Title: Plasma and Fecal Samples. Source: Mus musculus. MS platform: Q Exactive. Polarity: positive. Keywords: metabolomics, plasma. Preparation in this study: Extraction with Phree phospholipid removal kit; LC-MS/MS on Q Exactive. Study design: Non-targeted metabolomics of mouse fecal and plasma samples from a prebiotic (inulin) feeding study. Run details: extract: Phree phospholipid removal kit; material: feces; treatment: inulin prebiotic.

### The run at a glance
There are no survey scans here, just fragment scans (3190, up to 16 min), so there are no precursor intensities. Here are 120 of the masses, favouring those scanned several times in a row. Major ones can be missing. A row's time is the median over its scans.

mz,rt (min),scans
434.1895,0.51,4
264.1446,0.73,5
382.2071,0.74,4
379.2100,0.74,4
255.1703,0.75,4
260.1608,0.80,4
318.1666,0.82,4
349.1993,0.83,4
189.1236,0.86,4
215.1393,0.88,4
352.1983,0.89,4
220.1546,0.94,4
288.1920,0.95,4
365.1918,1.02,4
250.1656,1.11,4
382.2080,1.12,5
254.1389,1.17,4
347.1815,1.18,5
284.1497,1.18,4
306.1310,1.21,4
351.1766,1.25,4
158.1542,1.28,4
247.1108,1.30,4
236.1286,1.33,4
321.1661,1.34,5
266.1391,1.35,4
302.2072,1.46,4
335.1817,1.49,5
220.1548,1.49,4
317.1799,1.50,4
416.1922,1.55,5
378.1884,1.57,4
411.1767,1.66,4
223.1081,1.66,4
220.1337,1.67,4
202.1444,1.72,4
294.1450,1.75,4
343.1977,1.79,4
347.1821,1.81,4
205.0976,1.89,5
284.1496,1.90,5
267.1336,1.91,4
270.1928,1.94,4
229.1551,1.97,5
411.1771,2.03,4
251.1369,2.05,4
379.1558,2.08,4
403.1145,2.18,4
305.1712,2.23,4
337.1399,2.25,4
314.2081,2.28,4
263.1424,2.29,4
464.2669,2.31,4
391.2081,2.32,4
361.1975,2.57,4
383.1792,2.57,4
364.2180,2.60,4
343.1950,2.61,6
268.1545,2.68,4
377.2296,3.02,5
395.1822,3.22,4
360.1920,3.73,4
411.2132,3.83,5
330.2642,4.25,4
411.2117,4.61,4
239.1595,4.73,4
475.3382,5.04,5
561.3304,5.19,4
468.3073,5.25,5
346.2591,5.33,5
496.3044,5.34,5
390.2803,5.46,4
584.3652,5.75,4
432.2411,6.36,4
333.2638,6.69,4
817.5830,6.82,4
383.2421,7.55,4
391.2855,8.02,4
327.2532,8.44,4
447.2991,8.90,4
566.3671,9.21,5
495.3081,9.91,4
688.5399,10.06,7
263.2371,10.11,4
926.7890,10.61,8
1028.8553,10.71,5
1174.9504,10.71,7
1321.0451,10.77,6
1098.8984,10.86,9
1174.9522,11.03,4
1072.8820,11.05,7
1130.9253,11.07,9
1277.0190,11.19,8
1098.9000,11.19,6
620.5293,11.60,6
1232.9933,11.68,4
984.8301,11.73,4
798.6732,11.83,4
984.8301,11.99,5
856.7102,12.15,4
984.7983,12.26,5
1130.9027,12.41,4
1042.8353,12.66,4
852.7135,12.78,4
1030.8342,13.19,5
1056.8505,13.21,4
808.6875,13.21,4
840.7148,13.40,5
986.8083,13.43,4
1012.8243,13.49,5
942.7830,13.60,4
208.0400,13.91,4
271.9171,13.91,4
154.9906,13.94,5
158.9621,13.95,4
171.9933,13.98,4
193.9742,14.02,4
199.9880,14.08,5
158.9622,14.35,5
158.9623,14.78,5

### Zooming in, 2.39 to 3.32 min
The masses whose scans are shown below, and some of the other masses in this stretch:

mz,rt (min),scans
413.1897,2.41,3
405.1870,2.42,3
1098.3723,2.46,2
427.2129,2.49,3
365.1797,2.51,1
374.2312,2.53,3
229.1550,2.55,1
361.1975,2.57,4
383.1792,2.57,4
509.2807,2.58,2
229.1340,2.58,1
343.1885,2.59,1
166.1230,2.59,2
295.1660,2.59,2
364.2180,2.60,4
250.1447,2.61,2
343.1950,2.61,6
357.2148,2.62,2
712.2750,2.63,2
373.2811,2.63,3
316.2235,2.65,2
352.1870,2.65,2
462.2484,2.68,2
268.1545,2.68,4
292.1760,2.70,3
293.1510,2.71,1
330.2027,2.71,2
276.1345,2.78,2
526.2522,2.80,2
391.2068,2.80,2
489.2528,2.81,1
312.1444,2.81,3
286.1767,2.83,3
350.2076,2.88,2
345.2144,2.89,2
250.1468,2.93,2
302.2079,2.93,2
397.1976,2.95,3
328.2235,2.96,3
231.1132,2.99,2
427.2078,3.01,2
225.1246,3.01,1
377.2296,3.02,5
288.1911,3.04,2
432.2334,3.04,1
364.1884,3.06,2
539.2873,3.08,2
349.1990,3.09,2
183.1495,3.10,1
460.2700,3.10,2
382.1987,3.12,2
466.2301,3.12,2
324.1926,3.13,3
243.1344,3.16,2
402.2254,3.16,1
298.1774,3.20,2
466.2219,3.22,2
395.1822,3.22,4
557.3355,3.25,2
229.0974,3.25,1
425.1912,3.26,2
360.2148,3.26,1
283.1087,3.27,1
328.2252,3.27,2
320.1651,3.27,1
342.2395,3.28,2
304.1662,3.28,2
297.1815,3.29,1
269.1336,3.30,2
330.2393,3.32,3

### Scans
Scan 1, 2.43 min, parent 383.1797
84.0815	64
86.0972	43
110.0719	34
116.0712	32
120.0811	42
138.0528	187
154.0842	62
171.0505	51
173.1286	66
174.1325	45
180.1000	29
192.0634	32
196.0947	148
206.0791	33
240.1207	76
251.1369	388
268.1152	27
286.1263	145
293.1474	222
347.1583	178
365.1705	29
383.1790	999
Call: Ion C16H28N2NaO7+, likely [M+Na]+ of C16H28N2O7; structure open.
Peak assignments:
383.1790 C16H28N2NaO7+ (precursor)
365.1705 C16H26N2NaO6+ loss of H2O
293.1474 C13H22N2NaO4+ loss of C3H6O3
286.1263 C11H21NNaO6+ loss of C5H7NO
268.1152 C11H19NNaO5+
251.1369 C11H20N2NaO3+
240.1207 C10H19NNaO4+
206.0791 C9H13NNaO3+
196.0947 C8H15NNaO3+
192.0634 C8H11NNaO3+
180.1000 C8H15NNaO2+
173.1286 C8H17N2O2+
171.0505 C4H11O7+
154.0842 C6H13NNaO2+
138.0528 C5H9NNaO2+
120.0811 C8H10N+
116.0712 C5H10NO2+
86.0972 C5H12N+
84.0815 C5H10N+

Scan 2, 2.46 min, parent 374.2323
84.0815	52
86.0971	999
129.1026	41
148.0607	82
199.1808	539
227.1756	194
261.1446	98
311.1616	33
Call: Small ions: 86.0971 C5H12N+, 84.0815 C5H10N+. Commonly read as 86.0971 (leucine or isoleucine immonium), though other structures fit. Formula: undetermined. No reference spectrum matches.

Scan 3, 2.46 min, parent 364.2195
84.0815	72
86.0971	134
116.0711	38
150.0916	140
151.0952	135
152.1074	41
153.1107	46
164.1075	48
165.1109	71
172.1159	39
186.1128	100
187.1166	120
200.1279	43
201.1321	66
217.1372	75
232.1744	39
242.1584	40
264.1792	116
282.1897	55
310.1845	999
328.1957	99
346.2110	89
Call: Small ions: 150.0916 C9H12NO+, 86.0971 C5H12N+, 84.0815 C5H10N+. Formula: undetermined. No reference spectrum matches.

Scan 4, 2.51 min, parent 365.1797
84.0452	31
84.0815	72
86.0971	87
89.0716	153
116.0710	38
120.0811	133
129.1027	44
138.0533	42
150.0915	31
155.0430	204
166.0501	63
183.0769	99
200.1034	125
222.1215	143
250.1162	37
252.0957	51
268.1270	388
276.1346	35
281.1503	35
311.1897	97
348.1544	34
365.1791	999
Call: Ion C15H26N4NaO5+, likely [M+Na]+ of C15H26N4O5; structure open.
Peak assignments:
365.1791 C15H26N4NaO5+ (precursor)
348.1544 C15H23N3NaO5+ loss of NH3
281.1503 C14H21N2O4+ loss of CH5N2NaO
276.1346 C14H18N3O3+
268.1270 C10H19N3NaO4+ loss of C5H7NO
252.0957 C9H15N3NaO4+
250.1162 C10H17N3NaO3+
222.1215 C9H17N3NaO2+
200.1034 C8H14N3O3+
183.0769 C8H11N2O3+
166.0501 C8H8NO3+
155.0430 C4H8N2NaO3+
150.0915 C9H12NO+
138.0533 C5H9NNaO2+
129.1027 C6H13N2O+
120.0811 C8H10N+
116.0710 C5H10NO2+
89.0716 C3H9N2O+
86.0971 C5H12N+
84.0815 C5H10N+
84.0452 C4H6NO+

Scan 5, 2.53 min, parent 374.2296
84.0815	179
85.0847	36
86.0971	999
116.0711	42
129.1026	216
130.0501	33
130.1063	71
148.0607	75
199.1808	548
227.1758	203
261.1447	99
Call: [M+H]+ of C17H31N3O6; a weak lead is Ile-Ile-Glu, CCC(C)C(N)C(=O)NC(C(=O)NC(CCC(=O)O)C(=O)O)C(C)CC or something close to it.
Peak assignments:
261.1447 C11H21N2O5+
227.1758 C12H23N2O2+
199.1808 C11H23N2O+
148.0607 C5H10NO4+
129.1026 C6H13N2O+
116.0711 C5H10NO2+
86.0971 C5H12N+
84.0815 C5H10N+
Structure candidates for C17H31N3O6 [M+H]+, most likely first:
Ile-Ile-Glu, CCC(C)C(N)C(=O)NC(C(=O)NC(CCC(=O)O)C(=O)O)C(C)CC 16%
Leu-Leu-Glu, CC(C)CC(N)C(=O)NC(CC(C)C)C(=O)NC(CCC(=O)O)C(=O)O 10%
Ile-Leu-Glu, CCC(C)C(N)C(=O)NC(CC(C)C)C(=O)NC(CCC(=O)O)C(=O)O 7%
Leu-Ile-Glu, CCC(C)C(NC(=O)C(N)CC(C)C)C(=O)NC(CCC(=O)O)C(=O)O 5%
something else 62%

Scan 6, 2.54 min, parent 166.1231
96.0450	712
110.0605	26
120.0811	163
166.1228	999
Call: Composition C10H16NO+; not identified further.
Peak assignments:
166.1228 C10H16NO+ (precursor)
120.0811 C8H10N+ loss of C2H6O
96.0450 C5H6NO+ loss of C5H10

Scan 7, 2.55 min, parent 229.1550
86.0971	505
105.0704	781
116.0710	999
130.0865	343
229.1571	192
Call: Composition C11H21N2O3+; not identified further.
Peak assignments:
229.1571 C11H21N2O3+ (precursor)
130.0865 C6H12NO2+ loss of C5H9NO
116.0710 C5H10NO2+
105.0704 C8H9+
86.0971 C5H12N+

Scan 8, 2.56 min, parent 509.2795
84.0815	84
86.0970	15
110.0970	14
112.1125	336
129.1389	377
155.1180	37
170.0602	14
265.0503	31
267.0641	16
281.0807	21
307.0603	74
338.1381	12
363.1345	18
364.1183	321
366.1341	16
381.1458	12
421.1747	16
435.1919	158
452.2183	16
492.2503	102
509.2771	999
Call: Small ions: 129.1389 C7H17N2+, 112.1125 C7H14N+, 84.0815 C5H10N+. Commonly read as 84.0815 (lysine or pipecolate immonium), though other structures fit. Formula: undetermined. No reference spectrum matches.

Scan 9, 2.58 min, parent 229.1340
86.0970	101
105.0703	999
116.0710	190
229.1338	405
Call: Tentative composition C14H17N2O+.
Peak assignments:
229.1338 C14H17N2O+ (precursor)
105.0703 C8H9+
86.0970 C5H12N+

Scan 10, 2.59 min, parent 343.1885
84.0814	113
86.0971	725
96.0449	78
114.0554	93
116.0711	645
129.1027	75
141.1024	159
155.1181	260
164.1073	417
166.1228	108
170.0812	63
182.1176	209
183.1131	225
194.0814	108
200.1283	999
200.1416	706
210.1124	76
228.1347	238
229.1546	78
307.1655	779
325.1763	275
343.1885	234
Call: Tentative composition C17H23N6O2+. A better scan would help confirm this.
Peak assignments:
343.1885 C17H23N6O2+ (precursor)
325.1763 C17H21N6O+ loss of H2O
183.1131 C9H15N2O2+
182.1176 C10H16NO2+
166.1228 C10H16NO+
164.1073 C10H14NO+
155.1181 C8H15N2O+
141.1024 C7H13N2O+
129.1027 C6H13N2O+
116.0711 C5H10NO2+
114.0554 C5H8NO2+
96.0449 C5H6NO+
86.0971 C5H12N+
84.0814 C5H10N+
Structure candidates for C17H22N6O2 [M+H]+, most likely first:
NC(N)=NCCCC1NC(=O)C(Cc2c[nH]c3ccccc23)NC1=O 10%
something else 90%

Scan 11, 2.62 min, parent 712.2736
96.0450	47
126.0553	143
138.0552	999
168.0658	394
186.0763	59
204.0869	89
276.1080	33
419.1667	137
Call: Ion C28H46N3O18+, likely [M+H]+ of C28H45N3O18; structure open.
Peak assignments:
419.1667 C17H27N2O10+
204.0869 C8H14NO5+
186.0763 C8H12NO4+
168.0658 C8H10NO3+
138.0552 C7H8NO2+
126.0553 C6H8NO2+
96.0450 C5H6NO+

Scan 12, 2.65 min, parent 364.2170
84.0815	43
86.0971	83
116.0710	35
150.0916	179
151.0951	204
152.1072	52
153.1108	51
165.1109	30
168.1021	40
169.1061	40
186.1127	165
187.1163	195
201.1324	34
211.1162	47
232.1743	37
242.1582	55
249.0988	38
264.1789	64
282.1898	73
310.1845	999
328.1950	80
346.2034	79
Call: Precursor loses 3 H2O to 310.1845. Small ions: 152.1072 C9H14NO+, 150.0916 C9H12NO+, 86.0971 C5H12N+. Formula: undetermined. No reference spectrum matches.

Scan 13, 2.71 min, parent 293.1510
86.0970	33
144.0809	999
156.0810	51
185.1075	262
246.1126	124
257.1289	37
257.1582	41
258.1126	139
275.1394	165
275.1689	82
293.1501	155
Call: Ion C15H21N2O4+, likely [M+H]+ of C15H20N2O4; structure open.
Peak assignments:
293.1501 C15H21N2O4+ (precursor)
275.1394 C15H19N2O3+ loss of H2O
258.1126 C15H16NO3+ loss of H2O + NH3
246.1126 C14H16NO3+ loss of CH5NO
185.1075 C12H13N2+
156.0810 C11H10N+
144.0809 C10H10N+
Structure candidates for C15H20N2O4 [M+H]+, most likely first:
2-[2-(1H-indol-3-yl)ethylamino]oxane-3,4,5-triol, OC1COC(NCCc2c[nH]c3ccccc23)C(O)C1O 8%
OCC(O)C(O)C(O)C1NCCc2c1[nH]c1ccccc21 (in silico) 8%
something else 84%

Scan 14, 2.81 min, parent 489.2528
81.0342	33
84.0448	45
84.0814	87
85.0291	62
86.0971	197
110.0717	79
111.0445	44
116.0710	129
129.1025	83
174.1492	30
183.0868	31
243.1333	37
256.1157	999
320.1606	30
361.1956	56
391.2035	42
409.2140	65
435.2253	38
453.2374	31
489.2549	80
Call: Small ions: 129.1025 C6H13N2O+, 116.0710 C5H10NO2+, 86.0971 C5H12N+, 85.0291 C4H5O2+, 84.0814 C5H10N+. Commonly read as 86.0971 (leucine or isoleucine immonium), though other structures fit. Formula candidates: C25H37N4O4S+ 0.08. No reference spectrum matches.

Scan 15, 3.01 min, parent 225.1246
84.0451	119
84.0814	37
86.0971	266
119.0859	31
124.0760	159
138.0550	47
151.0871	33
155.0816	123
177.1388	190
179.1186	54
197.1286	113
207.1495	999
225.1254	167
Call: Composition C11H17N2O3+; not identified further. A better scan would help confirm this.

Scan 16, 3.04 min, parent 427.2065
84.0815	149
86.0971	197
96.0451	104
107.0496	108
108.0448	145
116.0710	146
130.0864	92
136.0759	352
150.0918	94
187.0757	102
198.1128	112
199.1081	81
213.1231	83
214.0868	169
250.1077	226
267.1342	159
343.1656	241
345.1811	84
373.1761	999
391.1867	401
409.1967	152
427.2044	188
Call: Tentative composition C20H31N2O8+.
Peak assignments:
427.2044 C20H31N2O8+ (precursor)
409.1967 C20H29N2O7+ loss of H2O
391.1867 C20H27N2O6+ loss of 2 H2O
373.1761 C20H25N2O5+ loss of 3 H2O
345.1811 C19H25N2O4+
343.1656 C19H23N2O4+
267.1342 C13H19N2O4+
250.1077 C13H16NO4+
214.0868 C13H12NO2+
213.1231 C10H17N2O3+
199.1081 C9H15N2O3+
198.1128 C10H16NO3+
187.0757 C12H11O2+
150.0918 C9H12NO+
136.0759 C8H10NO+
130.0864 C6H12NO2+
116.0710 C5H10NO2+
108.0448 C6H6NO+
107.0496 C7H7O+
96.0451 C5H6NO+
86.0971 C5H12N+
84.0815 C5H10N+

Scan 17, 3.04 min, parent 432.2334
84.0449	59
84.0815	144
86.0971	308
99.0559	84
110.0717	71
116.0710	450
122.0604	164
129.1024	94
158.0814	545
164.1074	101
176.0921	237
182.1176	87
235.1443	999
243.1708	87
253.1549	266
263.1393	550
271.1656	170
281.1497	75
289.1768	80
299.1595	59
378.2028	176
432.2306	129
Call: Precursor loses 3 H2O to 378.2028. Small ions: 164.1074 C10H14NO+, 122.0604 C7H8NO+, 116.0710 C5H10NO2+, 99.0559 C4H7N2O+, 86.0971 C5H12N+, 84.0815 C5H10N+, 84.0449 C4H6NO+. Commonly read as 86.0971 (leucine or isoleucine immonium), though other structures fit. Formula candidates: C19H34N3O8+ 0.14. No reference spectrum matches.

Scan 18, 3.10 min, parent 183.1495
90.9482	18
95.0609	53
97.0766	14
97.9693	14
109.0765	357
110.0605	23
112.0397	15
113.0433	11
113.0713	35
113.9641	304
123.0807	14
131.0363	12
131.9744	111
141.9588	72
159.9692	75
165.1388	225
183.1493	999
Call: Ion C10H19N2O+, likely [M+H]+ of C10H18N2O; structure open.
Peak assignments:
183.1493 C10H19N2O+ (precursor)
165.1388 C10H17N2+ loss of H2O
113.0713 C5H9N2O+ loss of C5H10
110.0605 C6H8NO+ loss of C4H11N
109.0765 C6H9N2+ loss of C4H10O
95.0609 C5H7N2+ loss of C5H12O

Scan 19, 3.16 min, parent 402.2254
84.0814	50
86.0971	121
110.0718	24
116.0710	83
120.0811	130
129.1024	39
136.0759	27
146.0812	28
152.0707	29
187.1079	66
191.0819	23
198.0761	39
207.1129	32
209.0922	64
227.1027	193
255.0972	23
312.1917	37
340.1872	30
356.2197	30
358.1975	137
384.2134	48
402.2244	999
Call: Precursor loses CH2O2 to 356.2197. Small ions: 146.0812 C6H12NO3+, 120.0811 C8H10N+, 116.0710 C5H10NO2+, 86.0971 C5H12N+, 84.0814 C5H10N+. Commonly read as 120.0811 (phenylalanine immonium), 86.0971 (leucine or isoleucine immonium), 84.0814 (lysine or pipecolate immonium), though other structures fit. Formula candidates: C18H32N3O7+ 0.23. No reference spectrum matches.

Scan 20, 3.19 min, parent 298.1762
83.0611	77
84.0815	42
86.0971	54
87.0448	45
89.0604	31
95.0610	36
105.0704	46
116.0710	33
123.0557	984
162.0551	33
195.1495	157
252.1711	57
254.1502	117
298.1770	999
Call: Ion C14H24N3O4+, likely [M+H]+ of C14H23N3O4; structure open.
Peak assignments:
298.1770 C14H24N3O4+ (precursor)
254.1502 C12H20N3O3+ loss of C2H4O
252.1711 C13H22N3O2+ loss of CH2O2
195.1495 C11H19N2O+
123.0557 C6H7N2O+
105.0704 C8H9+
87.0448 C4H7O2+
86.0971 C5H12N+
84.0815 C5H10N+
83.0611 C4H7N2+

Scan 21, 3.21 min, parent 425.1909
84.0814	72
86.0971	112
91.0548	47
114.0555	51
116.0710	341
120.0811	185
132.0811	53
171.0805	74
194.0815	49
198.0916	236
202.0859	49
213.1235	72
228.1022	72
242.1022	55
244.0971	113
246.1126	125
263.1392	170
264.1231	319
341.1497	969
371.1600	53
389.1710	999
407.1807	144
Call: Ion C20H29N2O8+, likely [M+H]+ of C20H28N2O8; structure open. Likely class: Carboxylic acids and derivatives.
Peak assignments:
407.1807 C20H27N2O7+ loss of H2O
389.1710 C20H25N2O6+ loss of 2 H2O
371.1600 C20H23N2O5+ loss of 3 H2O
341.1497 C19H21N2O4+
264.1231 C14H18NO4+
263.1392 C14H19N2O3+
246.1126 C14H16NO3+
244.0971 C14H14NO3+
242.1022 C11H16NO5+
228.1022 C14H14NO2+
213.1235 C10H17N2O3+
202.0859 C12H12NO2+
198.0916 C13H12NO+
194.0815 C10H12NO3+
171.0805 C12H11O+
132.0811 C9H10N+
120.0811 C8H10N+
116.0710 C5H10NO2+
114.0555 C5H8NO2+
91.0548 C7H7+
86.0971 C5H12N+
84.0814 C5H10N+
Structure candidates for C20H28N2O8 [M+H]+, most likely first:
O=C(CNC(Cc1ccccc1)C(=O)N1CCCC1C(=O)O)C(O)C(O)C(O)CO (in silico) 13%
O=C(O)C1CCCN1C(=O)C(Cc1ccccc1)NCC1(O)OC(CO)C(O)C1O (in silico) 4%
something else 83%

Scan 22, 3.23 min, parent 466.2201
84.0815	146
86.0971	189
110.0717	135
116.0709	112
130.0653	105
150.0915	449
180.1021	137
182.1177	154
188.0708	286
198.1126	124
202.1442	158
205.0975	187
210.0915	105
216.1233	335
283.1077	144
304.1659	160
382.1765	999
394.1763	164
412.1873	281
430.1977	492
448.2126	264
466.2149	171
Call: Ion C22H32N3O8+, likely [M+H]+ of C22H31N3O8; structure open.
Peak assignments:
466.2149 C22H32N3O8+ (precursor)
430.1977 C22H28N3O6+ loss of 2 H2O
412.1873 C22H26N3O5+ loss of 3 H2O
394.1763 C22H24N3O4+
382.1765 C21H24N3O4+
304.1659 C16H22N3O3+
216.1233 C10H18NO4+
210.0915 C14H12NO+
205.0975 C11H13N2O2+
202.1442 C10H20NO3+
198.1126 C10H16NO3+
188.0708 C11H10NO2+
182.1177 C10H16NO2+
180.1021 C10H14NO2+
150.0915 C9H12NO+
130.0653 C9H8N+
116.0709 C5H10NO2+
110.0717 C5H8N3+
86.0971 C5H12N+
84.0815 C5H10N+
Structure candidates for C22H31N3O8 [M+H]+, most likely first:
CC(C)C(NCC(=O)C(O)C(O)C(O)CO)C(=O)NC(Cc1c[nH]c2ccccc12)C(=O)O (in silico) 8%
CC(C)C(NCC1(O)OC(CO)C(O)C1O)C(=O)NC(Cc1c[nH]c2ccccc12)C(=O)O (in silico) 5%
something else 87%

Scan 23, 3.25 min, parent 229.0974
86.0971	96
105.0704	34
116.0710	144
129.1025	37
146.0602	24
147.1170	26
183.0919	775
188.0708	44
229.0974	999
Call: Tentative composition C13H13N2O2+.
Peak assignments:
229.0974 C13H13N2O2+ (precursor)
188.0708 C11H10NO2+ loss of C2H3N
183.0919 C12H11N2+ loss of CH2O2
105.0704 C8H9+
Structure candidates for C13H12N2O2 [M+H]+, most likely first:
CC1=NC(C(=O)O)Cc2c1[nH]c1ccccc21 32%
something else 68%

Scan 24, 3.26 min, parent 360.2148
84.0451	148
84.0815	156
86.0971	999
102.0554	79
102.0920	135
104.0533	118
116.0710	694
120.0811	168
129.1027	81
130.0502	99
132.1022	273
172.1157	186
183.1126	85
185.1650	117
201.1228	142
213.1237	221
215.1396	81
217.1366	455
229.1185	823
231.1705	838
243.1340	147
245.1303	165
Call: Ion C16H30N3O6+, likely [M+H]+ of C16H29N3O6; structure open. Likely class: Carboxylic acids and derivatives.
Peak assignments:
243.1340 C11H19N2O4+
231.1705 C11H23N2O3+
229.1185 C10H17N2O4+
215.1396 C10H19N2O3+
213.1237 C10H17N2O3+
201.1228 C9H17N2O3+
185.1650 C10H21N2O+
183.1126 C9H15N2O2+
132.1022 C6H14NO2+
130.0502 C5H8NO3+
129.1027 C6H13N2O+
120.0811 C8H10N+
116.0710 C5H10NO2+
102.0920 C5H12NO+
102.0554 C4H8NO2+
86.0971 C5H12N+
84.0815 C5H10N+
84.0451 C4H6NO+

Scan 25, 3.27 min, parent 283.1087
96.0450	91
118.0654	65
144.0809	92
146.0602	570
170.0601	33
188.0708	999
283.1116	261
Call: Composition C16H15N2O3+; not identified further.
Peak assignments:
283.1116 C16H15N2O3+ (precursor)
188.0708 C11H10NO2+ loss of C5H5NO
146.0602 C9H8NO+
144.0809 C10H10N+
118.0654 C8H8N+
96.0450 C5H6NO+
Structure candidates for C16H15N2O3 [M]+, most likely first:
O=C(O)C(Cc1c[nH]c2ccccc12)[n+]1cccc(O)c1 (in silico) 23%
something else 77%

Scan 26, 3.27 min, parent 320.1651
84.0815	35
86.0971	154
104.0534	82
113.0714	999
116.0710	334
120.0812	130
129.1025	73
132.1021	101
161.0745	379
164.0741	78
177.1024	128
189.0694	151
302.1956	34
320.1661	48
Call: Ion C13H26N3O4S+, likely [M+H]+ of C13H25N3O4S; structure open. Likely class: Carboxylic acids and derivatives.
Peak assignments:
320.1661 C13H26N3O4S+ (precursor)
189.0694 C7H13N2O2S+
177.1024 C10H13N2O+
164.0741 C6H14NO2S+
161.0745 C6H13N2OS+
132.1021 C6H14NO2+
129.1025 C6H13N2O+
120.0812 C8H10N+
116.0710 C5H10NO2+
113.0714 C5H9N2O+
104.0534 C4H10NS+
86.0971 C5H12N+
Structure candidates for C13H25N3O4S [M+H]+, most likely first:
Gly-Met-Leu, CSCCC(NC(=O)CN)C(=O)NC(CC(C)C)C(=O)O 8%
Gly-Met-Ile, CCC(C)C(NC(=O)C(CCSC)NC(=O)CN)C(=O)O 5%
something else 87%

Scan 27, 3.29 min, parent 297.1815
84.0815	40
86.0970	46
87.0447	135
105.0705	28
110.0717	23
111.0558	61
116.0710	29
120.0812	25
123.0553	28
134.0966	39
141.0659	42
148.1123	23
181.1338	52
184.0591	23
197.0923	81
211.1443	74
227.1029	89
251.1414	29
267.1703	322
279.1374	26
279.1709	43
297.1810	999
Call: Tentative composition C15H25N2O4+. This ion alone may not settle the call.
Peak assignments:
297.1810 C15H25N2O4+ (precursor)
279.1709 C15H23N2O3+ loss of H2O
267.1703 C14H23N2O3+ loss of CH2O
227.1029 C10H15N2O4+ loss of C5H10
211.1443 C11H19N2O2+ loss of C4H6O2
197.0923 C9H13N2O3+
181.1338 C10H17N2O+
148.1123 C10H14N+
141.0659 C6H9N2O2+
134.0966 C9H12N+
123.0553 C6H7N2O+
120.0812 C8H10N+
116.0710 C5H10NO2+
111.0558 C5H7N2O+
105.0705 C8H9+
87.0447 C4H7O2+
86.0970 C5H12N+
84.0815 C5H10N+

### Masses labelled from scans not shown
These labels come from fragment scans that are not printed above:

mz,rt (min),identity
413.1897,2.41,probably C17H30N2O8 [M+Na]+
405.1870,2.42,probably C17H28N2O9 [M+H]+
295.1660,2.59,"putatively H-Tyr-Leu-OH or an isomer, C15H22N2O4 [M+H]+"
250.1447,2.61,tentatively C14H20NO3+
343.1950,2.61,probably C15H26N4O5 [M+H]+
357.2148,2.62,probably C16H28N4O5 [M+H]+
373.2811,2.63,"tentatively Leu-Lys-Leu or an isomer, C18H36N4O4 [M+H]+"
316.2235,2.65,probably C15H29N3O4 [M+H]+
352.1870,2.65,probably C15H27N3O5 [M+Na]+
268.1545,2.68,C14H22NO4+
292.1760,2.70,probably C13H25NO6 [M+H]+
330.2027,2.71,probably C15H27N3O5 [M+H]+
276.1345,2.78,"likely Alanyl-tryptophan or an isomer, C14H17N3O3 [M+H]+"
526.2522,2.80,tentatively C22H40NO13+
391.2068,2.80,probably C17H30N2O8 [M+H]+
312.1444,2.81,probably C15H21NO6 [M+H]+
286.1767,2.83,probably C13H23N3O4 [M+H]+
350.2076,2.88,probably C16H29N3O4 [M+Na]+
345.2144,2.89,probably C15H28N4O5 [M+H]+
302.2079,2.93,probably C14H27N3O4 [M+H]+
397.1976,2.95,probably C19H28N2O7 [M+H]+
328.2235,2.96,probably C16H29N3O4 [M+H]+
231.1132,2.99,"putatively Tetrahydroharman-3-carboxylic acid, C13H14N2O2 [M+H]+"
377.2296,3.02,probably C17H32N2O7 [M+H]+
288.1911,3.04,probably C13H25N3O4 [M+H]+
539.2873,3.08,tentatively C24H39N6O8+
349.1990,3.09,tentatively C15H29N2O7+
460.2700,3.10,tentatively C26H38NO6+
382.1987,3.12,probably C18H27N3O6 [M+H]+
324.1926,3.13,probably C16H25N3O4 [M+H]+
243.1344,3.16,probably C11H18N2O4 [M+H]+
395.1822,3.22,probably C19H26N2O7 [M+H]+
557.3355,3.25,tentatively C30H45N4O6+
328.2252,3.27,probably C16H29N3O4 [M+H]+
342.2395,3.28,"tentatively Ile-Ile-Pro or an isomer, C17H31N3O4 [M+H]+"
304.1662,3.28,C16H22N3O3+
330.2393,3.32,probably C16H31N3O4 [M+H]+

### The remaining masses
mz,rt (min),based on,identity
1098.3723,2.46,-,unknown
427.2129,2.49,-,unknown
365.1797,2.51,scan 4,probably C15H26N4O5 [M+Na]+
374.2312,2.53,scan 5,"tentatively Ile-Ile-Glu or an isomer, C17H31N3O6 [M+H]+"
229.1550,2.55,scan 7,C11H21N2O3+
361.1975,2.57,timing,probably [M+H]+ of the molecule that gives 383.1792 (C16H28N2O7)
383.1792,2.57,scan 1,probably C16H28N2O7 [M+Na]+
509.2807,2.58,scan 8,unknown
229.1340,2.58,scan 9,tentatively C14H17N2O+
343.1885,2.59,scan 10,tentatively C17H23N6O2+
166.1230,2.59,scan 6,C10H16NO+
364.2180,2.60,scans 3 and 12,unknown
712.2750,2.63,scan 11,probably C28H45N3O18 [M+H]+
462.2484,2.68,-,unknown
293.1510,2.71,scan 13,probably C15H20N2O4 [M+H]+
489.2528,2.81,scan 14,unknown
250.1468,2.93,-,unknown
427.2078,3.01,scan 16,tentatively C20H31N2O8+
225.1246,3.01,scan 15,probably C11H17N2O3+
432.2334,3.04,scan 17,unknown
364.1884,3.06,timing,probably [M+H-H2O]+ of the molecule that gives 382.1987 (C18H27N3O6)
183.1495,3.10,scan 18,probably C10H18N2O [M+H]+
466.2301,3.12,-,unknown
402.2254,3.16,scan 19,unknown
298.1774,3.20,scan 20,probably C14H23N3O4 [M+H]+
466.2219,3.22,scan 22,probably C22H31N3O8 [M+H]+
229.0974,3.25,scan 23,tentatively C13H13N2O2+
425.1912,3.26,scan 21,probably C20H28N2O8 [M+H]+
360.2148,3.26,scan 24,probably C16H29N3O6 [M+H]+
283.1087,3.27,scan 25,C16H15N2O3+
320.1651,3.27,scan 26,probably C13H25N3O4S [M+H]+
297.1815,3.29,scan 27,tentatively C15H25N2O4+
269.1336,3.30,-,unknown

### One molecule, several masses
- At 2.57 min, 2 masses probably come from one molecule, C16H28N2O7: 383.1792 [M+Na]+ and 361.1975 [M+H]+.
- At 3.12 min, 2 masses probably come from one molecule, C18H27N3O6: 382.1987 [M+H]+ and 364.1884 [M+H-H2O]+.